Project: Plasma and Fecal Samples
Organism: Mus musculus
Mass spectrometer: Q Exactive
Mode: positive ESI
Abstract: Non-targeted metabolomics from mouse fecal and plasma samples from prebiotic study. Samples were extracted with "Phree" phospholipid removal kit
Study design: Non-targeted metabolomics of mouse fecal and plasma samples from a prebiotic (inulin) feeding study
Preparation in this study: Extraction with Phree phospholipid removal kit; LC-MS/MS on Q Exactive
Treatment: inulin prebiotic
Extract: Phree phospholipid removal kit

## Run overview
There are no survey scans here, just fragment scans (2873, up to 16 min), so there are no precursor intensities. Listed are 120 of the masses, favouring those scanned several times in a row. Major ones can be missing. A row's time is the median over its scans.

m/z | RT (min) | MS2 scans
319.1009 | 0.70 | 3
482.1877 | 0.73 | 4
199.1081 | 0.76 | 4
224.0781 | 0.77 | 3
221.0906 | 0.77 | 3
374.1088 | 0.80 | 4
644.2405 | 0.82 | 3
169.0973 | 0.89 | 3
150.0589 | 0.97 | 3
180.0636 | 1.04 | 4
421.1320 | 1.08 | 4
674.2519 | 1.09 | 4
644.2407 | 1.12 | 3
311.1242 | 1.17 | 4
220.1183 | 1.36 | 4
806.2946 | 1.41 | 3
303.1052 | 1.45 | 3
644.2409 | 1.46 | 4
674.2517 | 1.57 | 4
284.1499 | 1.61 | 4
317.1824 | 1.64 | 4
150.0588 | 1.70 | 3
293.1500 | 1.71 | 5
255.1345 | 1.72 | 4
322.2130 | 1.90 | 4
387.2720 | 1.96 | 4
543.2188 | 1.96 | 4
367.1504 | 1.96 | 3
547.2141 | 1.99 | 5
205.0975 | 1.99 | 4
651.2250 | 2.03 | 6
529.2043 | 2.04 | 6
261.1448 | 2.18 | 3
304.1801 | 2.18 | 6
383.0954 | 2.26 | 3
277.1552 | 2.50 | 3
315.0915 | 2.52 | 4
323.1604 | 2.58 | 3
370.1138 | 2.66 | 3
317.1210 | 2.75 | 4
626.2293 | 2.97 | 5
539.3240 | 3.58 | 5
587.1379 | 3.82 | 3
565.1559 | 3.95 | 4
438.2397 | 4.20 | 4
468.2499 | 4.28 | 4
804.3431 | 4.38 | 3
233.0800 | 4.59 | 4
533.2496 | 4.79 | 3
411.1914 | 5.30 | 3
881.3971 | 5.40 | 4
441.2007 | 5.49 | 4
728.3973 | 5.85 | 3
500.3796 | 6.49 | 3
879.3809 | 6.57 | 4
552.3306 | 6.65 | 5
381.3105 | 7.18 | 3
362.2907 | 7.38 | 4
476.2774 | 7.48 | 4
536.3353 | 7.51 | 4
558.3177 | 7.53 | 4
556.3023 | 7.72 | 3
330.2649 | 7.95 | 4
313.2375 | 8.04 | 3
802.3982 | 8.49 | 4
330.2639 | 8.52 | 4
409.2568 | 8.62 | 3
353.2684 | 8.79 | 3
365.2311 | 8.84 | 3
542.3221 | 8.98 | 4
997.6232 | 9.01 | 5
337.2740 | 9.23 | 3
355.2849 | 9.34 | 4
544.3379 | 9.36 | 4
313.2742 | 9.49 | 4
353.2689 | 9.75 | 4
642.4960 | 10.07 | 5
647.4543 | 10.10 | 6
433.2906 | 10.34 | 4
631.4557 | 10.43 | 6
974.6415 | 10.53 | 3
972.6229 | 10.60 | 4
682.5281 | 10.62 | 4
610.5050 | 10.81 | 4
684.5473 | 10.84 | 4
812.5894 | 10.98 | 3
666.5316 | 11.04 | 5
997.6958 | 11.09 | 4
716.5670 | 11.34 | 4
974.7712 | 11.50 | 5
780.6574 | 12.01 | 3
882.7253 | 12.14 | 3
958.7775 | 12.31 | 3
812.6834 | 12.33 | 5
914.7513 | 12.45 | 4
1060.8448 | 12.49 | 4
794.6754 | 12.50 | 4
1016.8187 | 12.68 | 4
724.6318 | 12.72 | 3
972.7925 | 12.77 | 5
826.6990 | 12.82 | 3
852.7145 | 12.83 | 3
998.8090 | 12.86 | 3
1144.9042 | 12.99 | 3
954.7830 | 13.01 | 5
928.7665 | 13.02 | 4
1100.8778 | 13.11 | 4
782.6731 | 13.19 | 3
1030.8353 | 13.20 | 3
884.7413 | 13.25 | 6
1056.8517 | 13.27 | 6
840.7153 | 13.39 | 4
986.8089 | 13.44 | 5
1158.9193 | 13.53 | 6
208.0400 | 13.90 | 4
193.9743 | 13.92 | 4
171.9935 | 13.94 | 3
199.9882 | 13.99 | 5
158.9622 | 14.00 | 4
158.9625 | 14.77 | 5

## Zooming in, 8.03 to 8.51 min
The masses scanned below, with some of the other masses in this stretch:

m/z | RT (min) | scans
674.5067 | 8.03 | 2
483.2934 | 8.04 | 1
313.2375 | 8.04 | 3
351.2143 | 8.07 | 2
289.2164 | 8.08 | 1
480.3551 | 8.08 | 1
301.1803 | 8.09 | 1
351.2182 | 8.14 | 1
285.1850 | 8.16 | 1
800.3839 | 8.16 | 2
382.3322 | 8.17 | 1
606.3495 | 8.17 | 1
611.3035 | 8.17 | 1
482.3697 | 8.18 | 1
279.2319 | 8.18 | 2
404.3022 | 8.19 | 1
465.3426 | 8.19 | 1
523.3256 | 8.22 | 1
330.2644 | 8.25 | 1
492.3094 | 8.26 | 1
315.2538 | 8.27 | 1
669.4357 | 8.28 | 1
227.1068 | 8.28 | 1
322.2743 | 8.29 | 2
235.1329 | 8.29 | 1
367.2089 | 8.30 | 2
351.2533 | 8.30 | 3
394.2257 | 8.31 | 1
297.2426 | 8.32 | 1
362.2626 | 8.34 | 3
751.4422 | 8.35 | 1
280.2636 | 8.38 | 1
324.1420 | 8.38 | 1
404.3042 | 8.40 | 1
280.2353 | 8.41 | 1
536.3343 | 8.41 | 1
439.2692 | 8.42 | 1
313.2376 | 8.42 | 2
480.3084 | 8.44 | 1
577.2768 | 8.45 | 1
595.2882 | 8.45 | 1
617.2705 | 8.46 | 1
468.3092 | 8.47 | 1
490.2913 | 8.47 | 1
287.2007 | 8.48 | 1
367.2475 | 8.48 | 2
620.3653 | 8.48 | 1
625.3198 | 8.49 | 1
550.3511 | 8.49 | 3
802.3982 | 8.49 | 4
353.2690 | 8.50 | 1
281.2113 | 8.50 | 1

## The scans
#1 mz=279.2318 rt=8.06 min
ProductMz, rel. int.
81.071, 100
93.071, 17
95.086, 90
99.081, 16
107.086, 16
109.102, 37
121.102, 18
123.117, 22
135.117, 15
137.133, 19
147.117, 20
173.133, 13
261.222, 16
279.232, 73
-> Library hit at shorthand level: FA 18:3 | C18H30O2 | [M+H]+. Belongs to fatty acid.

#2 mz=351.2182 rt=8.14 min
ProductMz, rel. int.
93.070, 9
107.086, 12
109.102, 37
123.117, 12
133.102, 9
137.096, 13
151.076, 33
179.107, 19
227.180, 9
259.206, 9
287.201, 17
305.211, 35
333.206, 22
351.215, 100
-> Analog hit: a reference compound | C=C1CCC2C(C)(C(=O)O)CCCC2(C)C1CCC(=CCO)CO | [M+H-H2O]+ | delta +31.9898 | +O2. That gives C20H31O5+. Treat the relationship as a lead only.

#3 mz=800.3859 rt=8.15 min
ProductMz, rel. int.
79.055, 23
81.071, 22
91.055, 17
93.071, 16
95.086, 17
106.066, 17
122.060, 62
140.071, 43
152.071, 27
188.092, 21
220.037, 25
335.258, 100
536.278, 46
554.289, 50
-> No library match. No confident formula. Fragments with one fitting formula: 122.060 C7H8NO+, 106.066 C7H8N+, 95.086 C7H11+, 81.071 C6H9+, 79.055 C6H7+.

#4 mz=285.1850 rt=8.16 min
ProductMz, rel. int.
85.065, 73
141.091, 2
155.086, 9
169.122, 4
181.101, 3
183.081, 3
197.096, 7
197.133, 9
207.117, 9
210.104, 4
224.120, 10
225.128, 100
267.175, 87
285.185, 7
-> Composition C19H25O2+; not identified further. (p = 1.00)

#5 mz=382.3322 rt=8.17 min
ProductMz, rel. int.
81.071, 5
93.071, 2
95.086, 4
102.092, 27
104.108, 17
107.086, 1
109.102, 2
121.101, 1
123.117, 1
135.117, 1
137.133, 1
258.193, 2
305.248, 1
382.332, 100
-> Composition C23H44NO3+; not identified further. (p = 1.00) Class: Fatty Acyls.

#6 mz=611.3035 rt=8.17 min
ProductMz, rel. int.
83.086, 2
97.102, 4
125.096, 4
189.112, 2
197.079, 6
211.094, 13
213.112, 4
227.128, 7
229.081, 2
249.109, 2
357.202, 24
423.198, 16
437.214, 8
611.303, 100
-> Tentative composition C29H48NaO12+. (p = 0.88)

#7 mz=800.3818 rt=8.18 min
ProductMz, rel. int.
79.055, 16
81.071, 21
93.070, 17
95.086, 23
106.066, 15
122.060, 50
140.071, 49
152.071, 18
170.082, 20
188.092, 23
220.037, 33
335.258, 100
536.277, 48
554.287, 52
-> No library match. No confident formula. Fragments with one fitting formula: 170.082 C8H12NO3+, 122.060 C7H8NO+, 95.086 C7H11+, 93.070 C7H9+, 81.071 C6H9+.

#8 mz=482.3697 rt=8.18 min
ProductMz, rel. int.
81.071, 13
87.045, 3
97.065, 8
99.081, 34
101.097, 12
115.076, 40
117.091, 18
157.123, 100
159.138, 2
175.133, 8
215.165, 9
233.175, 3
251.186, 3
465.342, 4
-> Likely formula C24H48O8 ([M+NH4]+, ion C24H52NO8+). (p = 0.99).
Possible structures for C24H48O8 [M+NH4]+ (probability): C=CCOCC(C)OCC(C)OCC(C)OCC(C)OCC(C)OCC(C)OCC(C)O (in silico) 0.16; 1,5,9,13,17,21,25,29-octaoxacyclodotriacontane, C1COCCCOCCCOCCCOCCCOCCCOCCCOCCCOC1 0.05; CCC(C)(C)C(=O)OCCCOCCCOCCCOCCCOCCCOCCCO 0.05; something else 0.74

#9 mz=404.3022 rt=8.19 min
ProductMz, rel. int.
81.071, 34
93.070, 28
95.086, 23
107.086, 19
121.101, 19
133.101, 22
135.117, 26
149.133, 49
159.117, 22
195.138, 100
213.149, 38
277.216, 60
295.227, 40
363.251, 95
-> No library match. No confident formula. Fragments with one fitting formula: 149.133 C11H17+, 135.117 C10H15+, 95.086 C7H11+, 93.070 C7H9+, 81.071 C6H9+.

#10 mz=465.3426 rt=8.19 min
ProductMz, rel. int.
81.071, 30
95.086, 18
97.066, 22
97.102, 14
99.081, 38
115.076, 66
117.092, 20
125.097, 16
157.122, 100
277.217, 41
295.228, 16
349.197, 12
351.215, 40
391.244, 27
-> Comes out with scan 8, and together they fit one molecule, C24H48O8, as [M+NH4]+ there and [M+H]+ here. So this ion is probably C24H49O8+.

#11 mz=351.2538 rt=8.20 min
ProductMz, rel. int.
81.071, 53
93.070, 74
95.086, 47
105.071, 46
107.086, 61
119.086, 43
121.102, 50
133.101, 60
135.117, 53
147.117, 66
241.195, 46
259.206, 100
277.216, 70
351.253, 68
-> Likely formula C21H34O4 ([M+H]+, ion C21H35O4+). (p = 0.91)

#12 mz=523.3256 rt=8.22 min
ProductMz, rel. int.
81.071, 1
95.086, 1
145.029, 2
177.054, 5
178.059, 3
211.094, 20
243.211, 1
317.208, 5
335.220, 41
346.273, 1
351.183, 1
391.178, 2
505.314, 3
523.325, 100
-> Likely formula C27H48O8 ([M+Na]+, ion C27H48NaO8+). (p = 0.74)

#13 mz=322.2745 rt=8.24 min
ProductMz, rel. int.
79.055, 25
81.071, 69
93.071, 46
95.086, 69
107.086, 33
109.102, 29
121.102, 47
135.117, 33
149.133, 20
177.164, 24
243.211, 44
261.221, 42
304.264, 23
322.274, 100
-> Tentatively the lipid NAE 18:3 (C20H35NO2, [M+H]+). (p = 0.58)

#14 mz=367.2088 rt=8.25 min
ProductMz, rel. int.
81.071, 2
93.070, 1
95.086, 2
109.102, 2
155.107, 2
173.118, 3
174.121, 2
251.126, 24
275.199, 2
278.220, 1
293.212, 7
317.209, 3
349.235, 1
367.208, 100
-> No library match. No confident formula. Fragments with one fitting formula: 173.118 C9H17O3+, 109.102 C8H13+, 95.086 C7H11+, 93.070 C7H9+, 81.071 C6H9+.

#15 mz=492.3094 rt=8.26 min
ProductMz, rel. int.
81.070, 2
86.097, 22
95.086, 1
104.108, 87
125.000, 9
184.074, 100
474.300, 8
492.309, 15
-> Fragments are those of a lysophosphatidylcholine. Mass fits LPC 16:2, C24H46NO7P, as [M+H]+. The chain is known only by its carbons and double bonds.

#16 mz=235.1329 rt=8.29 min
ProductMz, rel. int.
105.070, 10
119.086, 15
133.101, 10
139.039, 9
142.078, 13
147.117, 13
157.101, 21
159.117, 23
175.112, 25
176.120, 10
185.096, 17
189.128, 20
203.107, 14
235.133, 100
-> Composition C14H19O3+; not identified further. (p = 1.00) Class: Pyrans.

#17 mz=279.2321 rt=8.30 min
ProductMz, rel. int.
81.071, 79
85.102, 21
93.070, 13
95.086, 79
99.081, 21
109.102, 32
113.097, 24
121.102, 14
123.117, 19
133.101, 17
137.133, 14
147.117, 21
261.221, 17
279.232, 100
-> Composition C18H31O2+; not identified further. (p = 1.00) Class: Fatty Acyls.

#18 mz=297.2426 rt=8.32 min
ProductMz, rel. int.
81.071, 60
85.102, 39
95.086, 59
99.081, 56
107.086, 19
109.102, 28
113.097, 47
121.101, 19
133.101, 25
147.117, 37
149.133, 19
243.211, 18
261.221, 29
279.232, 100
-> Composition C18H33O3+; not identified further. (p = 1.00)

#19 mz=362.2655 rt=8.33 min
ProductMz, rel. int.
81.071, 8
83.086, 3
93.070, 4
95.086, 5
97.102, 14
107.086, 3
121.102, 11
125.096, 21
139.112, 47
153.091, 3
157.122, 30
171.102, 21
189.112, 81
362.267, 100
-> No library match. No confident formula. Fragments with one fitting formula: 125.096 C8H13O+, 121.102 C9H13+, 97.102 C7H13+, 95.086 C7H11+, 81.071 C6H9+.

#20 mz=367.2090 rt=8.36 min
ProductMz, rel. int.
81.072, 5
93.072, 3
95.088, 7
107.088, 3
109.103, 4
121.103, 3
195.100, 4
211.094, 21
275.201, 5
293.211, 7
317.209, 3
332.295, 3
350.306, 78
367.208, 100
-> Tentative composition C18H32NaO6+.

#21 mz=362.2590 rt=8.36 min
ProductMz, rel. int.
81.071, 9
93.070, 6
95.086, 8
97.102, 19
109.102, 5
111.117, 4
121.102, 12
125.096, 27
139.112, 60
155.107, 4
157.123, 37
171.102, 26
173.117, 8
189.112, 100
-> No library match. No confident formula. Fragments with one fitting formula: 125.096 C8H13O+, 121.102 C9H13+, 97.102 C7H13+, 95.086 C7H11+, 81.071 C6H9+.

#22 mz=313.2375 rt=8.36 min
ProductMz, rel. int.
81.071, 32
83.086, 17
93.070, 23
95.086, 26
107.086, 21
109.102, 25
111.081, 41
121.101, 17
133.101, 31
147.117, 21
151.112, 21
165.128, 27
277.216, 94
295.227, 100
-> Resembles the [M+H-H2O]+ spectrum of FA 18:2;O3 (m/z 311.2217); the precursor differs by +H2. That gives C18H33O4+. Most simply two more hydrogens (a reduced form), position undetermined. The link is tentative.

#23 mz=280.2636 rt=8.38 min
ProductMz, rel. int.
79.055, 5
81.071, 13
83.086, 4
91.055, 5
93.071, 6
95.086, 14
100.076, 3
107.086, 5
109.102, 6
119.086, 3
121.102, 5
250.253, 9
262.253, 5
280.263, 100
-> Composition C18H34NO+; not identified further. (p = 0.98)

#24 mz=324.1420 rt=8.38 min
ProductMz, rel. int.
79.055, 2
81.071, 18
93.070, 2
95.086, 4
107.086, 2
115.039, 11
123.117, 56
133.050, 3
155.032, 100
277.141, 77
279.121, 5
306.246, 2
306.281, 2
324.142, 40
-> Likely formula C14H23NO6 ([M+Na]+, ion C14H23NNaO6+). (p = 0.96) Class: Fatty Acyls.

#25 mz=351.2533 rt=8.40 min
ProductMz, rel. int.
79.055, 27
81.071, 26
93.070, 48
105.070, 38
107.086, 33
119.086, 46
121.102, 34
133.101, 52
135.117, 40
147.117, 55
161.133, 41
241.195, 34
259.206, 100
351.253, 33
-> Likely formula C21H34O4 ([M+H]+, ion C21H35O4+). (p = 0.93)

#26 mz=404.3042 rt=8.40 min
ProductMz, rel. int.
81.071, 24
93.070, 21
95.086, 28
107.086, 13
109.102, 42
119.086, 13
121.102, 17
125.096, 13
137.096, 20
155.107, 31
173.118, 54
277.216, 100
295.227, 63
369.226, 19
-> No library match. No confident formula. Fragments with one fitting formula: 121.102 C9H13+, 109.102 C8H13+, 95.086 C7H11+, 93.070 C7H9+, 81.071 C6H9+.

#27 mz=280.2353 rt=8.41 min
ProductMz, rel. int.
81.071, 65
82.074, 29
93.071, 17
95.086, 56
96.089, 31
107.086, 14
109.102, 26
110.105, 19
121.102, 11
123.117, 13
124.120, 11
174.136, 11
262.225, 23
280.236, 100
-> Composition C18H31O2+; not identified further. What was isolated is the M+1 isotope of that ion. (p = 0.98)

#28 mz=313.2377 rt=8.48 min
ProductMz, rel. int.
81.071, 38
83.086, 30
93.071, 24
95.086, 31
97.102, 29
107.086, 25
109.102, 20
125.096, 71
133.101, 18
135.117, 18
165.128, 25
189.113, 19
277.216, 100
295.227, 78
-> Tentatively the lipid FA 18:2;O2 (C18H32O4, [M+H]+). (p = 0.82)

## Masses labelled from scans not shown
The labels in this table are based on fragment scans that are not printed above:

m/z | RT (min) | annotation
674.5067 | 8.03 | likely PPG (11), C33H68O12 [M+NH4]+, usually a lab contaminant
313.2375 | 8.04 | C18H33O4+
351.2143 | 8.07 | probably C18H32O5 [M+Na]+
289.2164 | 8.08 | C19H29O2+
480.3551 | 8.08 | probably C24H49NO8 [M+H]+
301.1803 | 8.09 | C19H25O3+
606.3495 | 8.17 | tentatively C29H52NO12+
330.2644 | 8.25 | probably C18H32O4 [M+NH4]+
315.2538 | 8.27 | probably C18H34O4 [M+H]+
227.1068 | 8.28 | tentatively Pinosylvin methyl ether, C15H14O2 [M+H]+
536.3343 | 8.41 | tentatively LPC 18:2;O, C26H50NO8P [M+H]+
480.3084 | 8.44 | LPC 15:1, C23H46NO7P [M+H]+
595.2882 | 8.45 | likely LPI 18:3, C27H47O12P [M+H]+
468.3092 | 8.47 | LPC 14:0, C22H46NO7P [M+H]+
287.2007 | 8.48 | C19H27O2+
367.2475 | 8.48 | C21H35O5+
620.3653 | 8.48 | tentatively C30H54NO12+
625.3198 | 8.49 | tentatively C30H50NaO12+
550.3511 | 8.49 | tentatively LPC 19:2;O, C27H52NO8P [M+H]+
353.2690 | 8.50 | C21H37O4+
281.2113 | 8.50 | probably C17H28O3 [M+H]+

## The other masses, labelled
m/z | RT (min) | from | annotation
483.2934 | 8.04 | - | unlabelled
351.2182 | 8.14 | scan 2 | C20H31O5+
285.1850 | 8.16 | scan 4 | C19H25O2+
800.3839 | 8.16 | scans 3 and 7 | unlabelled
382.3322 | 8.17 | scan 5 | C23H44NO3+
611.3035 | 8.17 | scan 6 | tentatively C29H48NaO12+
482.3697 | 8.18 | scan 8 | probably C24H48O8 [M+NH4]+
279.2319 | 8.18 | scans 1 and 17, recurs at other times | putatively FA 18:3, C18H30O2 [M+H]+ (perhaps background, or a peak's tail)
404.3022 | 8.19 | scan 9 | unlabelled
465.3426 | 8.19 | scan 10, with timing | probably [M+H]+ of the molecule that gives 482.3697 (C24H48O8)
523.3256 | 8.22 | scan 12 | probably C27H48O8 [M+Na]+
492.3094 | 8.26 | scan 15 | LPC 16:2, C24H46NO7P [M+H]+
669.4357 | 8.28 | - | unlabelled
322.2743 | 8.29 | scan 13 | tentatively NAE 18:3, C20H35NO2 [M+H]+
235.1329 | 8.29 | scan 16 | C14H19O3+
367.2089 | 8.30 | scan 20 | tentatively C18H32NaO6+
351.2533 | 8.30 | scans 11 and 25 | probably C21H34O4 [M+H]+
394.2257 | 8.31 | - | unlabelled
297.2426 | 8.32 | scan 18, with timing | probably [M+H-H2O]+ of the molecule that gives 315.2538 (C18H34O4)
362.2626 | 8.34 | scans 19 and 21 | unlabelled
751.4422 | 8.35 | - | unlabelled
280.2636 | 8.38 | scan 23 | C18H34NO+
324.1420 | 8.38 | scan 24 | probably C14H23NO6 [M+Na]+
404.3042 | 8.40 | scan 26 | unlabelled
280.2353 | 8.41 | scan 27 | perhaps an isotope peak of C18H31O2+
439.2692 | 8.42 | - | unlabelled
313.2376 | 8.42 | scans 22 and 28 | tentatively FA 18:2;O2, C18H32O4 [M+H]+
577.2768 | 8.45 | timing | probably [M+H-H2O]+ of the molecule that gives 595.2882 (likely LPI 18:3)
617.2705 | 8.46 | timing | probably [M+Na]+ of the molecule that gives 595.2882 (likely LPI 18:3)
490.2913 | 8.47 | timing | probably [M+Na]+ of the molecule that gives 468.3092 (LPC 14:0)
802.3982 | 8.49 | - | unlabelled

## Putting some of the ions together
- At 8.18 min, 2 masses probably come from one molecule, C24H48O8: 482.3697 [M+NH4]+ and 465.3426 [M+H]+.
- At 8.27 min, 2 masses probably come from one molecule, C18H34O4: 315.2538 [M+H]+ and 297.2426 [M+H-H2O]+.
- At 8.45 min, 3 masses probably come from one molecule, likely LPI 18:3 (C27H47O12P): 595.2882 [M+H]+, 617.2705 [M+Na]+ and 577.2768 [M+H-H2O]+.
- At 8.47 min, 2 masses probably come from one molecule, LPC 14:0 (C22H46NO7P): 468.3092 [M+H]+ and 490.2913 [M+Na]+.